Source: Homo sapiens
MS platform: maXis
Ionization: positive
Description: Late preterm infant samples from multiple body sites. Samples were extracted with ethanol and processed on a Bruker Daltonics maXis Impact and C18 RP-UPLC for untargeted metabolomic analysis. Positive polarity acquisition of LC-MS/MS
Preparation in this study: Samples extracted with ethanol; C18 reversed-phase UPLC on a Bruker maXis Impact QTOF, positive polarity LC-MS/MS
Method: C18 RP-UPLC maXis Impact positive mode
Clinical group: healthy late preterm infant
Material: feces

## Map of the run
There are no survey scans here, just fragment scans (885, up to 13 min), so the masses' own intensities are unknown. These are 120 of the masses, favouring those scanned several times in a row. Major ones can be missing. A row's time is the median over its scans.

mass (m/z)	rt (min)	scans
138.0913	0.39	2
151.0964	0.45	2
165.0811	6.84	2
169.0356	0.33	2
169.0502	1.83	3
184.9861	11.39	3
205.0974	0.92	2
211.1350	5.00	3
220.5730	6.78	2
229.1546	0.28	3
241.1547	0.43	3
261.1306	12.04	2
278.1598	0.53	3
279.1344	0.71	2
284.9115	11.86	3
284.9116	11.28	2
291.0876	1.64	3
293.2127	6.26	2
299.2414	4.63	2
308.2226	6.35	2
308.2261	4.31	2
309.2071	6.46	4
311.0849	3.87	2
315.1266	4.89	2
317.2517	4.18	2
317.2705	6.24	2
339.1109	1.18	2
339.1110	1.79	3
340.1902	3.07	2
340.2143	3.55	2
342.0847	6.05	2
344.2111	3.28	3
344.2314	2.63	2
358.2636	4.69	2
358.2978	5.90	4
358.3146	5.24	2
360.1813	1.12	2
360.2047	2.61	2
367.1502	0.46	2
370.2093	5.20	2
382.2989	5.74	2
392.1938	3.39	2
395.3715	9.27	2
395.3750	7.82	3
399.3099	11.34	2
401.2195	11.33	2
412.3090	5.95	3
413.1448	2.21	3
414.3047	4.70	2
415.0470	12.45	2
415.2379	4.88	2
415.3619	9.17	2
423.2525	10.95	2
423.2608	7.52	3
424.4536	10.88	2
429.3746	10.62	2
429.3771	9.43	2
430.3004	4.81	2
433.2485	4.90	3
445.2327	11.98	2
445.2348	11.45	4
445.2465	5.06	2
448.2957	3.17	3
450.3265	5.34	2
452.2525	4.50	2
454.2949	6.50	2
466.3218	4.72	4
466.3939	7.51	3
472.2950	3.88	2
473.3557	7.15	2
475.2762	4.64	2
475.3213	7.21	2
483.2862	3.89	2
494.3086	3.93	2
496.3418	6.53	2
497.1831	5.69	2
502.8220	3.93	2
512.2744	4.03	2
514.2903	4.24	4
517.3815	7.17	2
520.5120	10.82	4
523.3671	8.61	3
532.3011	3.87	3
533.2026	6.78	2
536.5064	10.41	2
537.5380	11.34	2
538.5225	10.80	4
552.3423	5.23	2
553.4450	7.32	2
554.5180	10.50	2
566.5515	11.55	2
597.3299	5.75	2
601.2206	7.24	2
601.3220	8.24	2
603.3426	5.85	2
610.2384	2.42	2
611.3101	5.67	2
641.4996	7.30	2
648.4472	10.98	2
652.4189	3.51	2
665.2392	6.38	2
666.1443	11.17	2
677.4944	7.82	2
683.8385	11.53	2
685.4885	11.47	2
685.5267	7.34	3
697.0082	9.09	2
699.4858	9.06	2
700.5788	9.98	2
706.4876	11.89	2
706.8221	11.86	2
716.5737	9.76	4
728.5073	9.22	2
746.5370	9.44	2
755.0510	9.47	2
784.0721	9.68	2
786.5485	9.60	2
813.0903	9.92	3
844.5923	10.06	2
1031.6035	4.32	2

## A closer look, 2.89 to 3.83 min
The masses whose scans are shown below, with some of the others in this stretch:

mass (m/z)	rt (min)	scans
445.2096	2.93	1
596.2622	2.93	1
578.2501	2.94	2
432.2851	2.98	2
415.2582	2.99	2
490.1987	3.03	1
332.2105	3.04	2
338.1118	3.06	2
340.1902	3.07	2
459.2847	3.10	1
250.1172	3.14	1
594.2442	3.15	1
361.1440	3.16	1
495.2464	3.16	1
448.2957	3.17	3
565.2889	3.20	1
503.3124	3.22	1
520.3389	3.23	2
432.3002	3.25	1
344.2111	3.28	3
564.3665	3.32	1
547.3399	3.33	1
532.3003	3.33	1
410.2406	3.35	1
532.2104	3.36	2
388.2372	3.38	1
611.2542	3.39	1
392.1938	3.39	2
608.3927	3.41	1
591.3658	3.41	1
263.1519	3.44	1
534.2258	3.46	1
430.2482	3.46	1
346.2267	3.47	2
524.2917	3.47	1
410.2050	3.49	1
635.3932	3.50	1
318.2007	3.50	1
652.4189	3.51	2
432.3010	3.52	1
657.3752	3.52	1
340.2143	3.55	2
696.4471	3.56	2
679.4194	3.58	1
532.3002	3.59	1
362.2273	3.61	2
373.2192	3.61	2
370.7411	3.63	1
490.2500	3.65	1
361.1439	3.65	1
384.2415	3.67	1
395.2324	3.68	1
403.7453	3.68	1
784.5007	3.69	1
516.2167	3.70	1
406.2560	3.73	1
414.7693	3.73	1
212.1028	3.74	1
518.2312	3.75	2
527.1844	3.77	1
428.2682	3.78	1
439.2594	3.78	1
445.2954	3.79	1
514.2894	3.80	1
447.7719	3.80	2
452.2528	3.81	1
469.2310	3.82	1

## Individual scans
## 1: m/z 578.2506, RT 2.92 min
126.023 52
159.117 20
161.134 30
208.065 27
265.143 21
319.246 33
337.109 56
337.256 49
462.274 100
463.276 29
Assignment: Tentative composition C26H44NO9S2+. Likely class: Steroids and steroid derivatives.
Assigned peaks:
m/z 126.023 C2H8NO3S+
m/z 159.117 C12H15+
m/z 161.134 C12H17+
m/z 208.065 C7H14NO4S+
m/z 265.143 C15H21O4+
m/z 337.109 C17H21O5S+

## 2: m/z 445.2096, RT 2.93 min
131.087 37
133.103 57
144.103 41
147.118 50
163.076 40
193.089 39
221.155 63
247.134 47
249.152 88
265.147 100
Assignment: C21H33O10+; most likely C21H32O10 as [M+H]+. No structure assigned.
Assigned peaks:
m/z 131.087 C10H11+
m/z 133.103 C10H13+
m/z 147.118 C11H15+
m/z 163.076 C10H11O2+
m/z 193.089 C11H13O3+
m/z 221.155 C14H21O2+
m/z 247.134 C15H19O3+
m/z 249.152 C15H21O3+
m/z 265.147 C15H21O4+

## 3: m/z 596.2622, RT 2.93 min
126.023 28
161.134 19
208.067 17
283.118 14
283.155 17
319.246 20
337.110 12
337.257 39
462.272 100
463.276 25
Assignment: Tentatively 3-Sulfocholyltaurine, CC(CCC(=O)NCCS(=O)(=O)O)C1CCC2C3C(O)CC4CC(OS(=O)(=O)O)CCC4(C)C3CC(O)C12C or a related isomer (C26H45NO10S2, [M+H]+).
Assigned peaks:
m/z 126.023 C2H8NO3S+
m/z 161.134 C12H17+
m/z 208.067 C7H14NO4S+
Structure candidates for C26H45NO10S2 [M+H]+, most likely first:
3-Sulfocholyltaurine, CC(CCC(=O)NCCS(=O)(=O)O)C1CCC2C3C(O)CC4CC(OS(=O)(=O)O)CCC4(C)C3CC(O)C12C 0.34
CC(CCC(=O)NCCS(=O)(=O)O)C1CCC2C3C(OS(=O)(=O)O)CC4CC(O)CCC4(C)C3CC(O)C12C 0.13
CC(CCC(=O)NCCS(=O)(=O)O)C1CCC2C3C(OS(=O)(=O)O)C(O)C4CC(O)CCC4(C)C3CCC12C 0.06
not listed 0.47

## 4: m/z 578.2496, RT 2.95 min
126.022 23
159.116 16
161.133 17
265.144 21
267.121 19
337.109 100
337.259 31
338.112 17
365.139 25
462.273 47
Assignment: Elutes with scan 3, and together they fit one molecule, C26H45NO10S2, as [M+H]+ there and [M+H-H2O]+ here. So this ion is probably C26H44NO9S2+.
Assigned peaks:
m/z 126.022 C2H8NO3S+
m/z 161.133 C12H17+
m/z 265.144 C15H21O4+
m/z 337.109 C17H21O5S+
Structure candidates, most likely first:
3-Sulfocholyltaurine, CC(CCC(=O)NCCS(=O)(=O)O)C1CCC2C3C(O)CC4CC(OS(=O)(=O)O)CCC4(C)C3CC(O)C12C as [M+H-H2O]+ 0.07
CC(CCC(=O)NCCS(=O)(=O)O)C1CCC2C3C(O)C=C4CC(OS(=O)(=O)O)CCC4(C)C3CCC12C as [M+H]+ 0.05
CC(CCC(=O)NCCS(=O)(=O)O)C1CCC2C3C(OS(=O)(=O)O)C(O)C4CC(O)CCC4(C)C3CCC12C as [M+H-H2O]+ 0.05
not listed 0.83

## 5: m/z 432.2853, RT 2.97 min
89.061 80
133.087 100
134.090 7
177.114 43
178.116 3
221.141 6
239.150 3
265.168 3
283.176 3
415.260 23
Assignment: Likely Nonaethylene glycol, OCCOCCOCCOCCOCCOCCOCCOCCOCCO (C18H38O10, [M+NH4]+). Likely class: Organooxygen compounds.
Assigned peaks:
m/z 89.061 C4H9O2+
m/z 133.087 C6H13O3+
m/z 177.114 C8H17O4+
m/z 221.141 C10H21O5+
m/z 415.260 C18H39O10+ (NH3 lost)
Structure candidates for C18H38O10 [M+NH4]+, most likely first:
Nonaethylene glycol, OCCOCCOCCOCCOCCOCCOCCOCCOCCO 0.86
not listed 0.14

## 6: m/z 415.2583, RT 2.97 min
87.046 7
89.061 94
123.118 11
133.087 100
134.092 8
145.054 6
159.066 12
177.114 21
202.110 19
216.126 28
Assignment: Elutes with scan 5, and the two masses fit one molecule, C18H38O10, as [M+NH4]+ there and [M+H]+ here. Likely Nonaethylene glycol, OCCOCCOCCOCCOCCOCCOCCOCCOCCO (C18H38O10, [M+H]+). Likely class: Organooxygen compounds.
Assigned peaks:
m/z 87.046 C4H7O2+
m/z 89.061 C4H9O2+
m/z 123.118 C9H15+
m/z 133.087 C6H13O3+
m/z 159.066 C7H11O4+
m/z 177.114 C8H17O4+
Structure candidates for C18H38O10 [M+H]+, most likely first:
Nonaethylene glycol, OCCOCCOCCOCCOCCOCCOCCOCCOCCO 0.84
not listed 0.16

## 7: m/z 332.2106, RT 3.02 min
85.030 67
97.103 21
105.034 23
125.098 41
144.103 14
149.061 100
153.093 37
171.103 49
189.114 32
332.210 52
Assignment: Likely the lipid CAR 9:1;O2 (C16H29NO6, [M+H]+).
Assigned peaks:
m/z 85.030 C4H5O2+
m/z 97.103 C7H13+
m/z 105.034 C7H5O+
m/z 125.098 C8H13O+
m/z 144.103 C7H14NO2+
m/z 149.061 C9H9O2+
m/z 153.093 C9H13O2+
m/z 171.103 C9H15O3+
m/z 189.114 C9H17O4+
m/z 332.210 precursor

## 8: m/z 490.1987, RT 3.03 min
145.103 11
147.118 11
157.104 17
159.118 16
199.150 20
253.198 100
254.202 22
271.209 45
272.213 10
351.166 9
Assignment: Ranked ion formulas (unconfirmed): C21H32NO12+, score 0.09. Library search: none.

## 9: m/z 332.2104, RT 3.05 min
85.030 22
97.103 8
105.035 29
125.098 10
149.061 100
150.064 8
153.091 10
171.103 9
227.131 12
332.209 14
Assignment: Composition C16H30NO6+; not identified further. This scan alone may not settle the call.
Assigned peaks:
m/z 85.030 C4H5O2+
m/z 97.103 C7H13+
m/z 105.035 C7H5O+
m/z 125.098 C8H13O+
m/z 149.061 C9H9O2+
m/z 153.091 C9H13O2+
m/z 171.103 C9H15O3+
m/z 227.131 C12H19O4+
m/z 332.209 precursor

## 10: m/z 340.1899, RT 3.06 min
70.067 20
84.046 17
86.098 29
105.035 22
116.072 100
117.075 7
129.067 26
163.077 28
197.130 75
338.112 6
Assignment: C16H26N3O5+; most likely C16H25N3O5 as [M+H]+. No structure assigned.
Assigned peaks:
m/z 70.067 C4H8N+
m/z 84.046 C4H6NO+
m/z 86.098 C5H12N+
m/z 105.035 C7H5O+
m/z 116.072 C5H10NO2+
m/z 129.067 C5H9N2O2+
m/z 163.077 C10H11O2+
m/z 197.130 C10H17N2O2+
Structure candidates for C16H25N3O5 [M+H]+, most likely first:
CCC(C)C(NC(=O)C1CCC(=O)N1)C(=O)N1CCCC1C(=O)O 0.33
CC(C)CC(NC(=O)C1CCC(=O)N1)C(=O)N1CCCC1C(=O)O 0.09
not listed 0.58

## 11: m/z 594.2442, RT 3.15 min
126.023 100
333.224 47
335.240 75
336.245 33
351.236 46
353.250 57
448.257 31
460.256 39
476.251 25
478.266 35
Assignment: Composition C26H44NO10S2+; not identified further. Likely class: Steroids and steroid derivatives.
Assigned peaks:
m/z 126.023 C2H8NO3S+

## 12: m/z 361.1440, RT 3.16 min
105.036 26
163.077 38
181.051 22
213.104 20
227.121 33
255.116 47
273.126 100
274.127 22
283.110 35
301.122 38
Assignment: Tentative composition C18H21N2O6+.
Assigned peaks:
m/z 105.036 C7H5O+
m/z 163.077 C10H11O2+
m/z 181.051 C9H9O4+
m/z 213.104 C13H13N2O+
m/z 227.121 C14H15N2O+
m/z 255.116 C15H15N2O2+
m/z 273.126 C15H17N2O3+ (C3H4O3 lost)
m/z 283.110 C16H15N2O3+ (C2H6O3 lost)
m/z 301.122 C16H17N2O4+ (C2H4O2 lost)
Structure candidates for C18H20N2O6 [M+H]+, most likely first:
Cc1c(C=O)[nH]c(-c2[nH]c(C=O)c(C)c2CCC(=O)O)c1CCC(=O)O (in silico) 0.11
not listed 0.89

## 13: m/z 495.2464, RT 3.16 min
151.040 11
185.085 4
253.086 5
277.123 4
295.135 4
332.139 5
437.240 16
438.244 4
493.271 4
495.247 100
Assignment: Tentative composition C20H40NaO12+. This scan alone may not settle the call.
Assigned peaks:
m/z 151.040 C8H7O3+
m/z 495.247 precursor

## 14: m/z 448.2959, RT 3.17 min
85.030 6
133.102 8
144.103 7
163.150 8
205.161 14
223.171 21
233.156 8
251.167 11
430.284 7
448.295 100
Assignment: Losses from the precursor: H2O to 430.284. Low-mass fragments fit 163.150 C12H19+, 85.030 C4H5O2+. Formula: undetermined. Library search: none.

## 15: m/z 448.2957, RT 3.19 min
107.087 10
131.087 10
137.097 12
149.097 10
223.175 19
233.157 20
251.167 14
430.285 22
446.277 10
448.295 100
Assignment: Losses from the precursor: H2O to 430.285. Low-mass fragments fit 107.087 C8H11+. Formula: undetermined. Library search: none.

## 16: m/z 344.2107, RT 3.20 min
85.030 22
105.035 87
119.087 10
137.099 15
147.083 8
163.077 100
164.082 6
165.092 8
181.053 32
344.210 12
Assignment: Tentative composition C17H30NO6+.
Assigned peaks:
m/z 85.030 C4H5O2+
m/z 105.035 C7H5O+
m/z 119.087 C9H11+
m/z 137.099 C9H13O+
m/z 147.083 C10H11O+
m/z 163.077 C10H11O2+
m/z 165.092 C10H13O2+
m/z 344.210 precursor

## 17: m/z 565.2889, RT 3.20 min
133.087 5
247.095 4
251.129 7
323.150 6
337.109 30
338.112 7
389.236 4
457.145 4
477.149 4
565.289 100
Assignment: C24H46NaO13+; most likely C24H46O13 as [M+Na]+. No structure assigned. This ion alone may not settle the call.
Assigned peaks:
m/z 133.087 C6H13O3+
m/z 337.109 C11H22NaO10+
m/z 565.289 precursor

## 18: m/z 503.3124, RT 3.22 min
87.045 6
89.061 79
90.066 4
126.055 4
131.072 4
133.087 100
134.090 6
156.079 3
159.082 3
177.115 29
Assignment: [M+H]+ of C22H46O12: undecaethylene glycol, OCCOCCOCCOCCOCCOCCOCCOCCOCCOCCOCCO. Likely class: Organooxygen compounds.
Assigned peaks:
m/z 87.045 C4H7O2+
m/z 89.061 C4H9O2+
m/z 131.072 C6H11O3+
m/z 133.087 C6H13O3+
m/z 177.115 C8H17O4+
Structure candidates for C22H46O12 [M+H]+, most likely first:
undecaethylene glycol, OCCOCCOCCOCCOCCOCCOCCOCCOCCOCCOCCO 0.94
not listed 0.06

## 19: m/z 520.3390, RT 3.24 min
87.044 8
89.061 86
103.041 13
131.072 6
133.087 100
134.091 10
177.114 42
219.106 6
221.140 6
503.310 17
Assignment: Appears at about the same time as scan 18, and the two masses fit one molecule, C22H46O12, as [M+H]+ there and [M+NH4]+ here. Likely undecaethylene glycol, OCCOCCOCCOCCOCCOCCOCCOCCOCCOCCOCCO (C22H46O12, [M+NH4]+). Likely class: Organooxygen compounds.
Assigned peaks:
m/z 87.044 C4H7O2+
m/z 89.061 C4H9O2+
m/z 103.041 C4H7O3+
m/z 131.072 C6H11O3+
m/z 133.087 C6H13O3+
m/z 177.114 C8H17O4+
m/z 221.140 C10H21O5+
m/z 503.310 C22H47O12+ (NH3 lost)
Structure candidates for C22H46O12 [M+NH4]+, most likely first:
undecaethylene glycol, OCCOCCOCCOCCOCCOCCOCCOCCOCCOCCOCCO 0.83
not listed 0.17

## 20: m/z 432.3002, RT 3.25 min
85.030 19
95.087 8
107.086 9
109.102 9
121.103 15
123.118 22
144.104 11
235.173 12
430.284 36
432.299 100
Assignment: Ranked ion formulas (unconfirmed): C22H42NO7+, score 0.72. If right, neutral C22H41NO7, [M+H]+. Under C22H42NO7+: assigned ions: 235.173 C15H23O2+, 144.104 C7H14NO2+, 123.118 C9H15+, 121.103 C9H13+, 109.102 C8H13+, 107.086 C8H11+, 95.087 C7H11+, 85.030 C4H5O2+. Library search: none.

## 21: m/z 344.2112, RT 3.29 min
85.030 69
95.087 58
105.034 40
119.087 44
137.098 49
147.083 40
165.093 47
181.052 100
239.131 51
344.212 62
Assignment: A weak lead: CAR 10:2;O2, C17H29NO6, [M+H]+.
Assigned peaks:
m/z 85.030 C4H5O2+
m/z 95.087 C7H11+
m/z 105.034 C7H5O+
m/z 119.087 C9H11+
m/z 137.098 C9H13O+
m/z 147.083 C10H11O+
m/z 165.093 C10H13O2+
m/z 181.052 C9H9O4+
m/z 239.131 C13H19O4+
m/z 344.212 precursor

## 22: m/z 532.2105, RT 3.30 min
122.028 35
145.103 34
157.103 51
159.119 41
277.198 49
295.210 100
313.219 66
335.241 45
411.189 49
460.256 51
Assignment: Ranked ion formulas (unconfirmed): C26H34N3O7S+, score 0.27. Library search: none.

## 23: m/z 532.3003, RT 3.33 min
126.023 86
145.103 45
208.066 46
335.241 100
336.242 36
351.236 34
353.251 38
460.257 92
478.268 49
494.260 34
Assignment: Tentative composition C26H46NO8S+. Likely class: Steroids and steroid derivatives.
Assigned peaks:
m/z 126.023 C2H8NO3S+
m/z 145.103 C11H13+
m/z 208.066 C7H14NO4S+
m/z 460.257 C26H38NO4S+
m/z 478.268 C26H40NO5S+ (3 H2O lost)
Structure candidates for C26H45NO8S [M+H]+, most likely first:
CC(CCC(=O)NCCS(=O)(=O)O)C1CCC2C3C(O)CC4C(O)C(O)CCC4(C)C3CC(O)C12C 0.10
CC(CCC(=O)NCCS(=O)(=O)O)C1CCC2(O)C3C(O)CC4CC(O)CC(O)C4(C)C3CCC12C 0.07
CCC12CCC(O)CC1C(O)C(O)C1C3CCC(C(C)CCC(=O)NCCS(=O)(=O)O)C3C(O)CC12 0.06
not listed 0.77

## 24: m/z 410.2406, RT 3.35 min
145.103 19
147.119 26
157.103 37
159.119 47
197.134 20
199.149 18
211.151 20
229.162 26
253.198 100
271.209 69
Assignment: Composition C22H36NO4S+; not identified further.
Assigned peaks:
m/z 145.103 C11H13+
m/z 147.119 C11H15+
m/z 157.103 C12H13+
m/z 159.119 C12H15+
m/z 197.134 C15H17+
m/z 199.149 C15H19+

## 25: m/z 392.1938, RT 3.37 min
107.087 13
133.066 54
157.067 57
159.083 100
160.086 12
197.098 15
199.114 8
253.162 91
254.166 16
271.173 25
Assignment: Composition C21H30NO4S+; not identified further. Likely class: Steroids and steroid derivatives.
Assigned peaks:
m/z 107.087 C8H11+
m/z 133.066 C9H9O+
m/z 157.067 C11H9O+
m/z 159.083 C11H11O+
m/z 197.098 C14H13O+

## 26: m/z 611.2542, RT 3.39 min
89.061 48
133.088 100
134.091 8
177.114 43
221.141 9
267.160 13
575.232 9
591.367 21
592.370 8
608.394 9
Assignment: Low-mass fragments fit 89.061 C4H9O2+. Formula: undetermined. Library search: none.

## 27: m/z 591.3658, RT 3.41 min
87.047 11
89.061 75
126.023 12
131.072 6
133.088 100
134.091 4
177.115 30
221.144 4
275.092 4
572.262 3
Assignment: [M+H]+ of C26H54O14: HO-PEG13-OH, OCCOCCOCCOCCOCCOCCOCCOCCOCCOCCOCCOCCOCCO. Likely class: Organooxygen compounds.
Assigned peaks:
m/z 89.061 C4H9O2+
m/z 131.072 C6H11O3+
m/z 133.088 C6H13O3+
m/z 177.115 C8H17O4+
Structure candidates for C26H54O14 [M+H]+, most likely first:
HO-PEG13-OH, OCCOCCOCCOCCOCCOCCOCCOCCOCCOCCOCCOCCOCCO 0.93
not listed 0.07

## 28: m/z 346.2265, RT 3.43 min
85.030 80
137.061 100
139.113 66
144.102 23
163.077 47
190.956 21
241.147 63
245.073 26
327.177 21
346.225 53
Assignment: A weak lead: CAR 10:1;O2, C17H31NO6, [M+H]+. This scan alone may not settle the call.
Assigned peaks:
m/z 85.030 C4H5O2+
m/z 137.061 C8H9O2+
m/z 139.113 C9H15O+
m/z 144.102 C7H14NO2+
m/z 163.077 C10H11O2+
m/z 241.147 C13H21O4+
m/z 346.225 precursor

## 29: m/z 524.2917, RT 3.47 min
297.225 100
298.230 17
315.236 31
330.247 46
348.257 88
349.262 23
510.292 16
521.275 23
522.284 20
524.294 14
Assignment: Tentative composition C27H42NO9+. This scan alone may not settle the call.
Assigned peaks:
m/z 297.225 C21H29O+
m/z 315.236 C21H31O2+
m/z 330.247 C21H32NO2+
m/z 348.257 C21H34NO3+
m/z 524.294 precursor

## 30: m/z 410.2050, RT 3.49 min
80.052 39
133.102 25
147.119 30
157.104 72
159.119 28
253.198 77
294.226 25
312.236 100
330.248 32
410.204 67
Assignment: Losses from the precursor: SO3 to 330.248. Low-mass fragments fit 80.052 C5H6N+. Ranked ion formulas (unconfirmed): C21H32NO5S+, score 0.10. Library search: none.

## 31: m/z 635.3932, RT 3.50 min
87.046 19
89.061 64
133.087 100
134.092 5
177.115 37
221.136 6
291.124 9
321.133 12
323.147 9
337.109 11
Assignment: Likely HO-PEG14-OH, OCCOCCOCCOCCOCCOCCOCCOCCOCCOCCOCCOCCOCCOCCO (C28H58O15, [M+H]+). Likely class: Organooxygen compounds.
Assigned peaks:
m/z 87.046 C4H7O2+
m/z 89.061 C4H9O2+
m/z 133.087 C6H13O3+
m/z 177.115 C8H17O4+
m/z 221.136 C17H17+
m/z 291.124 C16H19O5+
Structure candidates for C28H58O15 [M+H]+, most likely first:
HO-PEG14-OH, OCCOCCOCCOCCOCCOCCOCCOCCOCCOCCOCCOCCOCCOCCO 0.79
not listed 0.21

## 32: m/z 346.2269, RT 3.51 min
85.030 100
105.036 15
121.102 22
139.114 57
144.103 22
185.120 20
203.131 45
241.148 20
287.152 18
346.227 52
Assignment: Likely the lipid CAR 10:1;O2 (C17H31NO6, [M+H]+).
Assigned peaks:
m/z 85.030 C4H5O2+
m/z 105.036 C7H5O+
m/z 121.102 C9H13+
m/z 139.114 C9H15O+
m/z 144.103 C7H14NO2+
m/z 185.120 C10H17O3+
m/z 203.131 C10H19O4+
m/z 287.152 C14H23O6+ (C3H9N lost)
m/z 346.227 precursor

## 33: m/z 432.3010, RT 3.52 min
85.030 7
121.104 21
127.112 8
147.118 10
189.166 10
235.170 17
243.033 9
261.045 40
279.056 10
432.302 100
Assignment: Low-mass fragments fit 121.104 C9H13+, 85.030 C4H5O2+. Formula: undetermined. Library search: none.

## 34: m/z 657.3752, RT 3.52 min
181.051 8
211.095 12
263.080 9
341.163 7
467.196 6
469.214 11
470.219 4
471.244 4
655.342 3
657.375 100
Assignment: Appears at about the same time as scan 31, and together they fit one molecule, C28H58O15, as [M+H]+ there and [M+Na]+ here. [M+Na]+ of C28H58O15; best candidate, uncertain: HO-PEG14-OH, OCCOCCOCCOCCOCCOCCOCCOCCOCCOCCOCCOCCOCCOCCO. This ion alone may not settle the call.
Assigned peaks:
m/z 181.051 C9H9O4+
m/z 263.080 C10H15O8+
m/z 341.163 C17H25O7+
m/z 467.196 C16H35O15+
m/z 471.244 C20H39O12+
m/z 657.375 precursor

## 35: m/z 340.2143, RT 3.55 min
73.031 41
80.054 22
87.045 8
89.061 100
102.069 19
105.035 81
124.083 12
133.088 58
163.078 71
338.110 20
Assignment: Ranked ion formulas (unconfirmed): C18H30NO5+, score 0.65. Under C18H30NO5+: fragments: 163.078 C10H11O2+, 105.035 C7H5O+, 87.045 C4H7O2+, 73.031 C3H5O2+. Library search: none.

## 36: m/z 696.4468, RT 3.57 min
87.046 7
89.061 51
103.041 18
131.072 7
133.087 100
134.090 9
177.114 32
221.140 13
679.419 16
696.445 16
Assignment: Likely HO-PEG15-OH, OCCOCCOCCOCCOCCOCCOCCOCCOCCOCCOCCOCCOCCOCCOCCO (C30H62O16, [M+NH4]+). This scan alone may not settle the call.
Assigned peaks:
m/z 87.046 C4H7O2+
m/z 89.061 C4H9O2+
m/z 103.041 C4H7O3+
m/z 131.072 C6H11O3+
m/z 133.087 C6H13O3+
m/z 177.114 C8H17O4+
m/z 221.140 C10H21O5+
m/z 679.419 C30H63O16+ (NH3 lost)
m/z 696.445 precursor
Structure candidates for C30H62O16 [M+NH4]+, most likely first:
HO-PEG15-OH, OCCOCCOCCOCCOCCOCCOCCOCCOCCOCCOCCOCCOCCOCCOCCO 0.74
not listed 0.26

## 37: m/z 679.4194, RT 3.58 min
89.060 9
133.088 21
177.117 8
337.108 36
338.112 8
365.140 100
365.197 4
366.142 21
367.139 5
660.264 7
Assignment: Appears at about the same time as scan 36, and together they fit one molecule, C30H62O16, as [M+NH4]+ there and [M+H]+ here. The ion is then C30H63O16+.

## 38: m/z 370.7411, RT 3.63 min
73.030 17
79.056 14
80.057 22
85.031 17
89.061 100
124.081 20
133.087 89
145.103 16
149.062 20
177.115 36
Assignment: Low-mass fragments fit 89.061 C4H9O2+, 79.056 C6H7+, 73.030 C3H5O2+. Formula: undetermined. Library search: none.

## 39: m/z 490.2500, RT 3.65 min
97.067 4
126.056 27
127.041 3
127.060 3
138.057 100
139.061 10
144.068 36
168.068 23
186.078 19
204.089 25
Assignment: Composition C26H36NO8+; not identified further.
Assigned peaks:
m/z 126.056 C6H8NO2+
m/z 138.057 C7H8NO2+
m/z 144.068 C6H10NO3+
m/z 168.068 C8H10NO3+
m/z 186.078 C8H12NO4+
m/z 204.089 C8H14NO5+

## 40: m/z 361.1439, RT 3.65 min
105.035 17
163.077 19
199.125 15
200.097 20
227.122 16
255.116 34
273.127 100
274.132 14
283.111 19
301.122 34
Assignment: C18H21N2O6+; most likely C18H20N2O6 as [M+H]+. No structure assigned.
Assigned peaks:
m/z 105.035 C7H5O+
m/z 163.077 C10H11O2+
m/z 199.125 C13H15N2+
m/z 227.122 C14H15N2O+
m/z 255.116 C15H15N2O2+
m/z 273.127 C15H17N2O3+ (C3H4O3 lost)
m/z 283.111 C16H15N2O3+ (C2H6O3 lost)
m/z 301.122 C16H17N2O4+ (C2H4O2 lost)
Structure candidates for C18H20N2O6 [M+H]+, most likely first:
CC1=C(CCC(=O)O)C(=Cc2[nH]c(C=O)c(C)c2CCC(=O)O)NC1=O (in silico) 0.09
Cc1c(-c2[nH]c(C=O)c(CCC(=O)O)c2C)[nH]c(C=O)c1CCC(=O)O (in silico) 0.03
Cc1c(C=O)[nH]c(-c2[nH]c(C=O)c(C)c2CCC(=O)O)c1CCC(=O)O (in silico) 0.03
not listed 0.85

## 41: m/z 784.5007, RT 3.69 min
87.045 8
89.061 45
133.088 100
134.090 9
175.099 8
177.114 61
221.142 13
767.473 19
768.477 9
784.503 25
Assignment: Likely HO-PEG17-OH, OCCOCCOCCOCCOCCOCCOCCOCCOCCOCCOCCOCCOCCOCCOCCOCCOCCO (C34H70O18, [M+NH4]+). Likely class: Organooxygen compounds.
Assigned peaks:
m/z 87.045 C4H7O2+
m/z 89.061 C4H9O2+
m/z 133.088 C6H13O3+
m/z 175.099 C8H15O4+
m/z 177.114 C8H17O4+
m/z 767.473 C34H71O18+ (NH3 lost)
m/z 784.503 precursor
Structure candidates for C34H70O18 [M+NH4]+, most likely first:
HO-PEG17-OH, OCCOCCOCCOCCOCCOCCOCCOCCOCCOCCOCCOCCOCCOCCOCCOCCOCCO 0.79
not listed 0.21

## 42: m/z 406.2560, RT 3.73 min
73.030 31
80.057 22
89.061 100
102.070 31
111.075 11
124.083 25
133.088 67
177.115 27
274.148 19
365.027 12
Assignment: Tentative composition C23H36NO5+. This scan alone may not settle the call.
Assigned peaks:
m/z 73.030 C3H5O2+
m/z 274.148 C16H20NO3+

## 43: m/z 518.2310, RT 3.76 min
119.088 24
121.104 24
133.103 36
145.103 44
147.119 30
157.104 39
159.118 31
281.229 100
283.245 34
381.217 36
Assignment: Tentative composition C24H40NO7S2+.
Assigned peaks:
m/z 133.103 C10H13+
m/z 145.103 C11H13+
m/z 147.119 C11H15+
m/z 159.118 C12H15+
m/z 381.217 C18H37O4S2+

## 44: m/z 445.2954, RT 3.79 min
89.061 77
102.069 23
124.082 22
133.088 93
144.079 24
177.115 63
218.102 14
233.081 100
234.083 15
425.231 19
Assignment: Low-mass fragments fit 89.061 C4H9O2+. Formula: undetermined. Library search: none.

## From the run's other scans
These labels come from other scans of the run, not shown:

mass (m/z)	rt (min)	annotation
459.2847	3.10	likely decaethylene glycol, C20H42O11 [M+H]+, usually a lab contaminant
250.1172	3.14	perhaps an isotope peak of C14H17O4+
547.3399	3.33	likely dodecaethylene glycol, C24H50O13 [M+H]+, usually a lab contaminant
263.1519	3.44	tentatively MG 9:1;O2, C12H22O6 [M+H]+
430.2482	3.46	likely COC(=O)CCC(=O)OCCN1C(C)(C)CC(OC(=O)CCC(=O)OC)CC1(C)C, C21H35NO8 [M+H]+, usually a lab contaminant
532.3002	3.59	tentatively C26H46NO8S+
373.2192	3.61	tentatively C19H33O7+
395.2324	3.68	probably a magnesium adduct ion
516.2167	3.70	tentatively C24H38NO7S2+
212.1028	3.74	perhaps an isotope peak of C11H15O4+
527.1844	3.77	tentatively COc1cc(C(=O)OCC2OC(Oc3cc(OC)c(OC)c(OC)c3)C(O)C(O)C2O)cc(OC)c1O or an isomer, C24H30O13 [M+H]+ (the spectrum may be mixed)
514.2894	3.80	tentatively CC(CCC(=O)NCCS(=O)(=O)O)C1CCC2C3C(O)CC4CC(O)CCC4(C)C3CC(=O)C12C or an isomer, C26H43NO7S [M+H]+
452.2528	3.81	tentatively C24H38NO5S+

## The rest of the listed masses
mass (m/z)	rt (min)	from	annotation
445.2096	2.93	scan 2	probably C21H32O10 [M+H]+
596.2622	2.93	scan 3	tentatively 3-Sulfocholyltaurine or an isomer, C26H45NO10S2 [M+H]+
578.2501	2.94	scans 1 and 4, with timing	probably [M+H-H2O]+ of the molecule that gives 596.2622 (tentatively 3-Sulfocholyltaurine or an isomer)
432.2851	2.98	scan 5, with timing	probably [M+NH4]+ of the molecule that gives 415.2582 (likely Nonaethylene glycol), usually a lab contaminant
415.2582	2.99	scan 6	likely Nonaethylene glycol, C18H38O10 [M+H]+, usually a lab contaminant
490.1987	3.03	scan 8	unassigned
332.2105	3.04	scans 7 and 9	likely CAR 9:1;O2, C16H29NO6 [M+H]+
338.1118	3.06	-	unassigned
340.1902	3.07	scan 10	probably C16H25N3O5 [M+H]+
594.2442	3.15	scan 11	C26H44NO10S2+
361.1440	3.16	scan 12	tentatively C18H21N2O6+
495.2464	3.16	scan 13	tentatively C20H40NaO12+
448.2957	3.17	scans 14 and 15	unassigned
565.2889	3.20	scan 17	probably C24H46O13 [M+Na]+
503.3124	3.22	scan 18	undecaethylene glycol, C22H46O12 [M+H]+, usually a lab contaminant
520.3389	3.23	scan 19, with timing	probably [M+NH4]+ of the molecule that gives 503.3124 (undecaethylene glycol), usually a lab contaminant
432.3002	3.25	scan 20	unassigned
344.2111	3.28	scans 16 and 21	tentatively CAR 10:2;O2, C17H29NO6 [M+H]+
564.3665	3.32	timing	probably [M+NH4]+ of the molecule that gives 547.3399 (likely dodecaethylene glycol), usually a lab contaminant
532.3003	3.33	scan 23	tentatively C26H46NO8S+
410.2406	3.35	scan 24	C22H36NO4S+
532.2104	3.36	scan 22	unassigned
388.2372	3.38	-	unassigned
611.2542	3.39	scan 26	unassigned
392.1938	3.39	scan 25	C21H30NO4S+
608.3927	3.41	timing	probably [M+NH4]+ of the molecule that gives 591.3658 (HO-PEG13-OH), usually a lab contaminant
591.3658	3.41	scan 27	HO-PEG13-OH, C26H54O14 [M+H]+, usually a lab contaminant
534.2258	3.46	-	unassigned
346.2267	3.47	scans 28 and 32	likely CAR 10:1;O2, C17H31NO6 [M+H]+
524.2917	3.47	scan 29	tentatively C27H42NO9+
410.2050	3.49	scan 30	unassigned
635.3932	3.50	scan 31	likely HO-PEG14-OH, C28H58O15 [M+H]+, usually a lab contaminant
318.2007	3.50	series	probably an ethoxylated polymer, in a series 44.026 Da apart in neutral mass
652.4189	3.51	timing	probably [M+NH4]+ of the molecule that gives 635.3932 (likely HO-PEG14-OH), usually a lab contaminant
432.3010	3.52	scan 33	unassigned
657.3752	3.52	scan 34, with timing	probably [M+Na]+ of the molecule that gives 635.3932 (likely HO-PEG14-OH), usually a lab contaminant
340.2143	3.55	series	probably an ethoxylated polymer, in a series 44.026 Da apart in neutral mass
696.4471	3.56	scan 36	likely HO-PEG15-OH, C30H62O16 [M+NH4]+, usually a lab contaminant
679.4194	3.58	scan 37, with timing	probably [M+H]+ of the molecule that gives 696.4471 (likely HO-PEG15-OH), usually a lab contaminant
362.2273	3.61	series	probably an ethoxylated polymer, in a series 44.026 Da apart in neutral mass
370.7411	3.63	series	probably an ethoxylated polymer, in a series 44.026 Da apart in neutral mass
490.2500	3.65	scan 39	C26H36NO8+
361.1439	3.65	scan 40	probably C18H20N2O6 [M+H]+
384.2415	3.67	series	probably an ethoxylated polymer, in a series 44.026 Da apart in neutral mass
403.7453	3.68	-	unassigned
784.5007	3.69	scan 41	likely HO-PEG17-OH, C34H70O18 [M+NH4]+, usually a lab contaminant
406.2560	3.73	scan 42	tentatively C23H36NO5+, in a PEG-type series, so probably a contaminant
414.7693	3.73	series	probably an ethoxylated polymer, in a series 44.026 Da apart in neutral mass
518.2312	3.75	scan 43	tentatively C24H40NO7S2+
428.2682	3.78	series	probably an ethoxylated polymer, in a series 44.026 Da apart in neutral mass
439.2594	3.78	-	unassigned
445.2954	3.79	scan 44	unassigned
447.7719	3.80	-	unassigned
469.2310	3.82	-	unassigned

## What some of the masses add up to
- At 2.93 min, 2 masses probably come from one molecule, tentatively 3-Sulfocholyltaurine or an isomer (C26H45NO10S2): 596.2622 [M+H]+ and 578.2501 [M+H-H2O]+.
- At 2.99 min, 2 masses probably come from one molecule, likely Nonaethylene glycol (C18H38O10), usually a lab contaminant: 415.2582 [M+H]+ and 432.2851 [M+NH4]+.
- At 3.22 min, 2 masses probably come from one molecule, undecaethylene glycol (C22H46O12), usually a lab contaminant: 503.3124 [M+H]+ and 520.3389 [M+NH4]+.
- At 3.33 min, 2 masses probably come from one molecule, likely dodecaethylene glycol (C24H50O13), usually a lab contaminant: 547.3399 [M+H]+ and 564.3665 [M+NH4]+.
- At 3.41 min, 2 masses probably come from one molecule, HO-PEG13-OH (C26H54O14), usually a lab contaminant: 591.3658 [M+H]+ and 608.3927 [M+NH4]+.
- At 3.50 min, 3 masses probably come from one molecule, likely HO-PEG14-OH (C28H58O15), usually a lab contaminant: 635.3932 [M+H]+, 657.3752 [M+Na]+ and 652.4189 [M+NH4]+.
- At 3.56 min, 2 masses probably come from one molecule, likely HO-PEG15-OH (C30H62O16), usually a lab contaminant: 696.4471 [M+NH4]+ and 679.4194 [M+H]+.